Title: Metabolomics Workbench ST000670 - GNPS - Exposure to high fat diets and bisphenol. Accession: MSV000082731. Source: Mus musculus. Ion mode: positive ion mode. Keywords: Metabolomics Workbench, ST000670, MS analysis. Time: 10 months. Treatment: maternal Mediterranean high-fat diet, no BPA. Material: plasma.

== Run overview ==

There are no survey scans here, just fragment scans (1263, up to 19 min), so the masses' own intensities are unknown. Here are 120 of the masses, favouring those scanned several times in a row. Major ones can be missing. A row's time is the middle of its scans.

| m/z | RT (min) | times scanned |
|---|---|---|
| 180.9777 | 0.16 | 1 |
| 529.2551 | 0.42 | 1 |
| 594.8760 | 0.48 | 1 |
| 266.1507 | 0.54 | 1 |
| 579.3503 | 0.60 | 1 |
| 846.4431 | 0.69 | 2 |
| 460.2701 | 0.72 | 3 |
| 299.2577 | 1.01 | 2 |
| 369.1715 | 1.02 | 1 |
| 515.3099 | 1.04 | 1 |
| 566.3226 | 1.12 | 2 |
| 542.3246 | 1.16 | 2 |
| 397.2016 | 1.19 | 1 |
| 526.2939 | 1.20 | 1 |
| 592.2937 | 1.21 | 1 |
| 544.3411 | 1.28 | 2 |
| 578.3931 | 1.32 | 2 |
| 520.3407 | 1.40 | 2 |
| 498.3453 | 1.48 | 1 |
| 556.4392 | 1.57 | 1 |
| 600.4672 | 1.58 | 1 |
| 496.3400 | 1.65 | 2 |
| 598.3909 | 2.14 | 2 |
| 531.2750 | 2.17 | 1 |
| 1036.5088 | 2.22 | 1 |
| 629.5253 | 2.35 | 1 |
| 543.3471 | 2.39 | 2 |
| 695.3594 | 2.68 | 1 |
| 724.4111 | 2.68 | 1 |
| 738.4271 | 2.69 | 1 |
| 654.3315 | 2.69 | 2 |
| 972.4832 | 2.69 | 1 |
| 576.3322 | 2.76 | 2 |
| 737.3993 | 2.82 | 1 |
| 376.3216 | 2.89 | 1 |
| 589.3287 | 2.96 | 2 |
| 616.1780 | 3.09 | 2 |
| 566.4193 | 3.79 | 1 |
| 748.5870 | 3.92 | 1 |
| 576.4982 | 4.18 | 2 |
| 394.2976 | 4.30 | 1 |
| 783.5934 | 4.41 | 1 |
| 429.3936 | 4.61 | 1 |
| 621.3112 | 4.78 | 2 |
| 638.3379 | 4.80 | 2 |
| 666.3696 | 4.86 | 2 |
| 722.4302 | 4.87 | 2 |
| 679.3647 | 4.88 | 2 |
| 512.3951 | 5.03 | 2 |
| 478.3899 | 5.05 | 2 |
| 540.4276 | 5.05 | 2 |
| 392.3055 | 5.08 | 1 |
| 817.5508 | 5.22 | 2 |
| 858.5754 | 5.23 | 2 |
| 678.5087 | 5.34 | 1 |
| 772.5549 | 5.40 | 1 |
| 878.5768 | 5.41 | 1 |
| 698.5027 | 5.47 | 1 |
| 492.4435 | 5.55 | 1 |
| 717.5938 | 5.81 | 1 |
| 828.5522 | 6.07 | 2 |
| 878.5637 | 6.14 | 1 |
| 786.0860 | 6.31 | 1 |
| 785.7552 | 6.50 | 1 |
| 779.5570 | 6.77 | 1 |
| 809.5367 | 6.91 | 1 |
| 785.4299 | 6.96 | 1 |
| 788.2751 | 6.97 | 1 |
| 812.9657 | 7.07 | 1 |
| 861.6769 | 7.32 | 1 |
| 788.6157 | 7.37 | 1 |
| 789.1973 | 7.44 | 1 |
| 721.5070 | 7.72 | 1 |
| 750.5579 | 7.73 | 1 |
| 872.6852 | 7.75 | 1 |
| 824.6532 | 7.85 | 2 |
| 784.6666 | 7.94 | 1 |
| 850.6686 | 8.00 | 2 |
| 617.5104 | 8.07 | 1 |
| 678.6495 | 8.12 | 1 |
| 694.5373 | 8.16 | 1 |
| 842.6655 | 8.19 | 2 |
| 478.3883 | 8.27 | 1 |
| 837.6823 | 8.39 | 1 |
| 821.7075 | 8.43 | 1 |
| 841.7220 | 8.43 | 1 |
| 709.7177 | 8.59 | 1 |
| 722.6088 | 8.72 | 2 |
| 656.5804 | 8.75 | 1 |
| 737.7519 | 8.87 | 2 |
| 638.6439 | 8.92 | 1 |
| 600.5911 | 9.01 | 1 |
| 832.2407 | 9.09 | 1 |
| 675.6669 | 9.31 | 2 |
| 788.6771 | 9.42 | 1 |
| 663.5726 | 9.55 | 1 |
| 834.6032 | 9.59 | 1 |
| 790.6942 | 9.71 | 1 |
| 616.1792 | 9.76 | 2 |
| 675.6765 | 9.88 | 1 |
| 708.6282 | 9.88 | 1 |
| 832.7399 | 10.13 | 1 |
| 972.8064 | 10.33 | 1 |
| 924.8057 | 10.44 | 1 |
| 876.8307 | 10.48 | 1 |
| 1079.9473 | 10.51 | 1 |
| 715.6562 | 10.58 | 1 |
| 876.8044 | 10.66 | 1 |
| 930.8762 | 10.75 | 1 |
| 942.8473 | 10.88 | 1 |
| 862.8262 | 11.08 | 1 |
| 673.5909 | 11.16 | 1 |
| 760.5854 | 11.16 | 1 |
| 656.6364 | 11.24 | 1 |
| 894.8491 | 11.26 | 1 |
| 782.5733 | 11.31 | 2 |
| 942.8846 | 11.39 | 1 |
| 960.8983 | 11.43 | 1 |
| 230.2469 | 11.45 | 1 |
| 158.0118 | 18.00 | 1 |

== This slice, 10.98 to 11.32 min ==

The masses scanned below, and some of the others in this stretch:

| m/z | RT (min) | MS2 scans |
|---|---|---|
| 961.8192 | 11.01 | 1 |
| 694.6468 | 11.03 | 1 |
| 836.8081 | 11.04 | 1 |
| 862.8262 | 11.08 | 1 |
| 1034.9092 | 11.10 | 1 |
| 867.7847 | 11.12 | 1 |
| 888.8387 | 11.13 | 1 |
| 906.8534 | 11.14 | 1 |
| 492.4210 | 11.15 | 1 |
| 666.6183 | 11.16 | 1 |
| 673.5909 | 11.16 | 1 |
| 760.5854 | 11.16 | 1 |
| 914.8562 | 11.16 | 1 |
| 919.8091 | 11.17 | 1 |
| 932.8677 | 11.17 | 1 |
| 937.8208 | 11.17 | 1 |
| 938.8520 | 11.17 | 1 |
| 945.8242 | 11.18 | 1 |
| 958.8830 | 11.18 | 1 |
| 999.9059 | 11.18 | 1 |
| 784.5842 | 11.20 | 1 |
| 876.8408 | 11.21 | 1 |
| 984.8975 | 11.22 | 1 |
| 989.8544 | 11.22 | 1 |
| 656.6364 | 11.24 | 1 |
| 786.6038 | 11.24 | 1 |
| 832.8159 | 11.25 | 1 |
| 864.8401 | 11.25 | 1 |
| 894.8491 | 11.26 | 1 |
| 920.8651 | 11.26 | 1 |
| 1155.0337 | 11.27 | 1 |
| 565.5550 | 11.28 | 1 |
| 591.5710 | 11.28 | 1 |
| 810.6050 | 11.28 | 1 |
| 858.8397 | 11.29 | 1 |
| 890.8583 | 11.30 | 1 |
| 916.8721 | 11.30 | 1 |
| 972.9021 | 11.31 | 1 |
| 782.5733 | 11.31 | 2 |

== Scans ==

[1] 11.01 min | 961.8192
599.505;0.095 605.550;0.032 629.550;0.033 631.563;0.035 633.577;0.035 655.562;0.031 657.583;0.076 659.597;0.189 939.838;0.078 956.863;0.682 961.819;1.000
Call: Tentative composition C61H110NaO6+.

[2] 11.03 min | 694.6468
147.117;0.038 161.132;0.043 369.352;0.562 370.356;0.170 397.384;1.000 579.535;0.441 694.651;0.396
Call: Ion formula C47H84NO2+; adduct and structure open. Likely class: Steroids and steroid derivatives.
Assigned peaks:
- m/z 694.651 C47H84NO2+ (precursor)
- m/z 397.384 C29H49+
- m/z 369.352 C27H45+
- m/z 161.132 C12H17+

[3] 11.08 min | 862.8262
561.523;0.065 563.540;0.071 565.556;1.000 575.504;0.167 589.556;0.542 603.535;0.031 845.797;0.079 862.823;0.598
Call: Ion formula C55H108NO5+; adduct and structure open. Likely class: Glycerolipids.
Assigned peaks:
- m/z 862.823 C55H108NO5+ (precursor)
- m/z 845.797 C55H105O5+ (loss of NH3)
- m/z 589.556 C39H73O3+
- m/z 565.556 C37H73O3+
- m/z 563.540 C37H71O3+
- m/z 561.523 C37H69O3+

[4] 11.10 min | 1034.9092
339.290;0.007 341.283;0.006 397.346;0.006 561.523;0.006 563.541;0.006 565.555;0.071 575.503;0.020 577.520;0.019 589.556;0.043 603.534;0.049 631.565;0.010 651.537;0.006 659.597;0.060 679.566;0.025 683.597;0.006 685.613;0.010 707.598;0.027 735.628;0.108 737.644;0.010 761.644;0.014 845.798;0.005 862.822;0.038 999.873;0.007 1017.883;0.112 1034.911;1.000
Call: Ion formula C67H120NO6+; adduct and structure open.
Assigned peaks:
- m/z 1034.911 C67H120NO6+ (precursor)
- m/z 1017.883 C67H117O6+ (loss of NH3)
- m/z 999.873 C67H115O5+ (loss of H2O + NH3)
- m/z 862.822 C55H108NO5+
- m/z 845.798 C55H105O5+
- m/z 761.644 C51H85O4+
- m/z 737.644 C49H85O4+
- m/z 735.628 C49H83O4+
- m/z 707.598 C47H79O4+
- m/z 685.613 C45H81O4+
- m/z 683.597 C45H79O4+
- m/z 679.566 C45H75O4+
- m/z 659.597 C43H79O4+
- m/z 651.537 C43H71O4+
- m/z 631.565 C41H75O4+
- m/z 603.534 C39H71O4+
- m/z 589.556 C39H73O3+
- m/z 577.520 C37H69O4+
- m/z 575.503 C37H67O4+
- m/z 397.346 C28H45O+
- m/z 341.283 C24H37O+
- m/z 339.290 C21H39O3+

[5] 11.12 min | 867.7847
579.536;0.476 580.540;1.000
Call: Tentative composition C55H104NaO5+.

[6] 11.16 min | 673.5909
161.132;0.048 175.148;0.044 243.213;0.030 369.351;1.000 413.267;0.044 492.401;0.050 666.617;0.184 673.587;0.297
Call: Tentatively the lipid CE 20:4 (C47H76O2, [M+H]+). A better scan would help confirm this.
Assigned peaks:
- m/z 673.587 C47H77O2+ (precursor)
- m/z 369.351 C27H45+
- m/z 175.148 C13H19+
- m/z 161.132 C12H17+

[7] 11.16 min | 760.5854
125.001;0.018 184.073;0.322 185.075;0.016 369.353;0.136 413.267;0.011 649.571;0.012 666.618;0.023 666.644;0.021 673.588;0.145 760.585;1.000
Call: Fragments are those of a phosphatidylcholine. Mass fits PC 34:1, C42H82NO8P, as [M+H]+.
Assigned peaks:
- m/z 760.585 C42H83NO8P+ (precursor)
- m/z 673.588 C40H82O5P+ (loss of C2HNO3)
- m/z 369.353 C27H45+
- m/z 184.073 C5H15NO4P+
- m/z 125.001 C2H6O4P+

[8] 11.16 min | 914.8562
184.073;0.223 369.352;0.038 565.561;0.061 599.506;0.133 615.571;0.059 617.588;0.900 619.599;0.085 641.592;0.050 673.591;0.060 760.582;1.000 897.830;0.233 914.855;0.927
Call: Ion formula C59H112NO5+; adduct and structure open.
Assigned peaks:
- m/z 914.855 C59H112NO5+ (precursor)
- m/z 897.830 C59H109O5+ (loss of NH3)
- m/z 641.592 C43H77O3+
- m/z 619.599 C41H79O3+
- m/z 617.588 C41H77O3+
- m/z 615.571 C41H75O3+

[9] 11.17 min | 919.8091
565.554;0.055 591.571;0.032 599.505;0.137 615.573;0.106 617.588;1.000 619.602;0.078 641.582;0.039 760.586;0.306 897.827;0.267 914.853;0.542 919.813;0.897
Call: Tentative composition C59H108NaO5+.
Assigned peaks:
- m/z 919.813 C59H108NaO5+ (precursor)
- m/z 565.554 C37H73O3+

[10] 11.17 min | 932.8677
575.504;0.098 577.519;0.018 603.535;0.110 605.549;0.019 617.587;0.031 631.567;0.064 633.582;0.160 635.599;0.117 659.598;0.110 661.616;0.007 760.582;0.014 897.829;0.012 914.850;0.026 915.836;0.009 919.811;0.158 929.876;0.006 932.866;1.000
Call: triacylglycerol; TG 56:2; C59H110O6; [M+NH4]+. Only the total of carbons and double bonds is known.
Assigned peaks:
- m/z 932.866 C59H114NO6+ (precursor)
- m/z 915.836 C59H111O6+ (loss of NH3)
- m/z 914.850 C59H112NO5+ (loss of H2O)
- m/z 897.829 C59H109O5+ (loss of H2O + NH3)
- m/z 661.616 C43H81O4+
- m/z 659.598 C43H79O4+
- m/z 635.599 C41H79O4+
- m/z 633.582 C41H77O4+
- m/z 631.567 C41H75O4+
- m/z 617.587 C41H77O3+
- m/z 605.549 C39H73O4+
- m/z 603.535 C39H71O4+
- m/z 577.519 C37H69O4+
- m/z 575.504 C37H67O4+

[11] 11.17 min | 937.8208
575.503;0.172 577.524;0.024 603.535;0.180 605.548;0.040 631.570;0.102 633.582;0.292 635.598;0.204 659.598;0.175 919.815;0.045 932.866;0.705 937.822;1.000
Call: Appears at about the same time as scan 10, and together they fit one molecule, C59H110O6, as [M+NH4]+ there and [M+Na]+ here. The ion is then C59H110NaO6+.
Assigned peaks:
- m/z 937.822 C59H110NaO6+ (precursor)
- m/z 919.815 C59H108NaO5+ (loss of H2O)
- m/z 631.570 C41H75O4+

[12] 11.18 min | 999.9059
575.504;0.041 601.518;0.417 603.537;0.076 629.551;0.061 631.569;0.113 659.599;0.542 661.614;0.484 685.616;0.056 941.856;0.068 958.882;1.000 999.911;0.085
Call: Tentative composition C63H119N2O6+. Another ion of the same compound would help confirm this.
Assigned peaks:
- m/z 999.911 C63H119N2O6+ (precursor)
- m/z 958.882 C61H116NO6+ (loss of C2H3N)
- m/z 941.856 C61H113O6+ (loss of C2H6N2)
- m/z 685.616 C45H81O4+
- m/z 631.569 C41H75O4+
- m/z 603.537 C39H71O4+

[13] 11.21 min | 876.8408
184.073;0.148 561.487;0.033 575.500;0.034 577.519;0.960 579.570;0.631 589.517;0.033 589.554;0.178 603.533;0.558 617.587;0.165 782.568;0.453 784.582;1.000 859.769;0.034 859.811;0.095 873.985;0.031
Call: Tentative composition C56H110NO5+.
Assigned peaks:
- m/z 859.811 C56H107O5+ (loss of NH3)
- m/z 617.587 C41H77O3+
- m/z 589.554 C39H73O3+
- m/z 579.570 C38H75O3+
- m/z 577.519 C37H69O4+

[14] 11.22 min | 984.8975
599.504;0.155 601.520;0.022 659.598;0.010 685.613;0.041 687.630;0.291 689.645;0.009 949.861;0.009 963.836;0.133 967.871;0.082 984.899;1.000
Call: [M+NH4]+ of TG 60:4, C63H114O6 (rule-based lipid annotation).
Assigned peaks:
- m/z 984.899 C63H118NO6+ (precursor)
- m/z 967.871 C63H115O6+ (loss of NH3)
- m/z 687.630 C45H83O4+
- m/z 685.613 C45H81O4+
- m/z 601.520 C39H69O4+
- m/z 599.504 C39H67O4+

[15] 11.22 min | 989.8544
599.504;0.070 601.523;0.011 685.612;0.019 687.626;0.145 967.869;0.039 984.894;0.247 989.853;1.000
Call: Comes out with scan 14, and together they fit one molecule, C63H114O6, as [M+NH4]+ there and [M+Na]+ here. So this ion is probably C63H114NaO6+.

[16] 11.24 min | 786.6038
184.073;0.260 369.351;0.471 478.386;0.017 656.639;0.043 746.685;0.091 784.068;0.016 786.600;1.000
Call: phosphatidylcholine; PC 36:2; C44H84NO8P; [M+H]+.
Assigned peaks:
- m/z 786.600 C44H85NO8P+ (precursor)
- m/z 369.351 C27H45+
- m/z 184.073 C5H15NO4P+

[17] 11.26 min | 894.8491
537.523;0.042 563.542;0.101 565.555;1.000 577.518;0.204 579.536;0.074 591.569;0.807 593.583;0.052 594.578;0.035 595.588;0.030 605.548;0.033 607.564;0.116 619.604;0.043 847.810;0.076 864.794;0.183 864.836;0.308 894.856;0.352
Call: Ion formula C56H112NO6+; adduct and structure open.
Assigned peaks:
- m/z 894.856 C56H112NO6+ (precursor)
- m/z 864.836 C55H110NO5+ (loss of CH2O)
- m/z 847.810 C55H107O5+ (loss of CH5NO)
- m/z 619.604 C41H79O3+
- m/z 607.564 C39H75O4+
- m/z 593.583 C39H77O3+
- m/z 591.569 C39H75O3+
- m/z 579.536 C37H71O4+
- m/z 565.555 C37H73O3+
- m/z 563.542 C37H71O3+
- m/z 537.523 C35H69O3+

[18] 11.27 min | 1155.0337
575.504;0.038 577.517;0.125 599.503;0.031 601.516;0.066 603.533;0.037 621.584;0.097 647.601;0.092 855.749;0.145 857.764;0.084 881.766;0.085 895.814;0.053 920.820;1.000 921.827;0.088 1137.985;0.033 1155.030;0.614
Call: Tentative composition C73H136NO8+.
Assigned peaks:
- m/z 1155.030 C73H136NO8+ (precursor)
- m/z 921.827 C61H109O5+
- m/z 895.814 C59H107O5+
- m/z 857.764 C55H101O6+
- m/z 855.749 C55H99O6+
- m/z 647.601 C42H79O4+

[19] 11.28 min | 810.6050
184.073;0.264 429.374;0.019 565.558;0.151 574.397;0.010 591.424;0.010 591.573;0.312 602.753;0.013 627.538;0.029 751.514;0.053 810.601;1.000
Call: [M+H]+ of PC 38:4, C46H84NO8P (rule-based lipid annotation).
Assigned peaks:
- m/z 810.601 C46H85NO8P+ (precursor)
- m/z 591.573 C39H75O3+
- m/z 565.558 C37H73O3+
- m/z 429.374 C29H49O2+
- m/z 184.073 C5H15NO4P+

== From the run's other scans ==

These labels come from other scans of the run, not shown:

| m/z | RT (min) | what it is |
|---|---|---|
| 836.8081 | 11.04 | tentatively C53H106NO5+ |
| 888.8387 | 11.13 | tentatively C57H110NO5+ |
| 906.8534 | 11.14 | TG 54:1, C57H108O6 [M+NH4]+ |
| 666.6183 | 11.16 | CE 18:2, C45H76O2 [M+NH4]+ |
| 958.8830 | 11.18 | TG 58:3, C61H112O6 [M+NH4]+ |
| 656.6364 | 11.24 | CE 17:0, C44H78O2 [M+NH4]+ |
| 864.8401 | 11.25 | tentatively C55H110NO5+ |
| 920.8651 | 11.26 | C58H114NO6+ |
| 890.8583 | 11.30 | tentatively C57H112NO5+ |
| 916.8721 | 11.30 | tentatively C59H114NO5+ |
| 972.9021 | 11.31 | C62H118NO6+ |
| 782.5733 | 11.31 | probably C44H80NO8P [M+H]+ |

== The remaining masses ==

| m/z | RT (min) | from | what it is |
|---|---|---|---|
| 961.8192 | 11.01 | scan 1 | tentatively C61H110NaO6+ |
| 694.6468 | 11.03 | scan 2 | C47H84NO2+ |
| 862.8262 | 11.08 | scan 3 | C55H108NO5+ |
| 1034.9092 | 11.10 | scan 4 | C67H120NO6+ |
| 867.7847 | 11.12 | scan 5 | tentatively C55H104NaO5+ |
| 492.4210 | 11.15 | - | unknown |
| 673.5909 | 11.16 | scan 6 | tentatively CE 20:4, C47H76O2 [M+H]+ |
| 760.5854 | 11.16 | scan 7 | PC 34:1, C42H82NO8P [M+H]+ |
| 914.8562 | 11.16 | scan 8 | C59H112NO5+ |
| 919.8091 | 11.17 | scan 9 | tentatively C59H108NaO5+ |
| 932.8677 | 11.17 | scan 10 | TG 56:2, C59H110O6 [M+NH4]+ |
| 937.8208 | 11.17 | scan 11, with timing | probably [M+Na]+ of the molecule that gives 932.8677 (TG 56:2) |
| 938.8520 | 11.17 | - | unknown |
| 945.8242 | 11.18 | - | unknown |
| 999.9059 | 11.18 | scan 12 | tentatively C63H119N2O6+ |
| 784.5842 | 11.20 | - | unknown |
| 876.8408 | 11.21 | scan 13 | tentatively C56H110NO5+ |
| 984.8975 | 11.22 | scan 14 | TG 60:4, C63H114O6 [M+NH4]+ |
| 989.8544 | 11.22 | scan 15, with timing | probably [M+Na]+ of the molecule that gives 984.8975 (TG 60:4) |
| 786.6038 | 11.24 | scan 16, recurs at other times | PC 36:2, C44H84NO8P [M+H]+ (perhaps background, or a peak's tail) |
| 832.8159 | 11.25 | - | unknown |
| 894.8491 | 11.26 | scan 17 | C56H112NO6+ |
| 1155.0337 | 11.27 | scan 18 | tentatively C73H136NO8+ |
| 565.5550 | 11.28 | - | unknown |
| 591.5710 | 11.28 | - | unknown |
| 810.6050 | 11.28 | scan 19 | PC 38:4, C46H84NO8P [M+H]+ |
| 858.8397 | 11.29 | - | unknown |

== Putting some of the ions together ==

- At 11.17 min, 2 masses probably come from one molecule, TG 56:2 (C59H110O6): 932.8677 [M+NH4]+ and 937.8208 [M+Na]+.
- At 11.22 min, 2 masses probably come from one molecule, TG 60:4 (C63H114O6): 984.8975 [M+NH4]+ and 989.8544 [M+Na]+.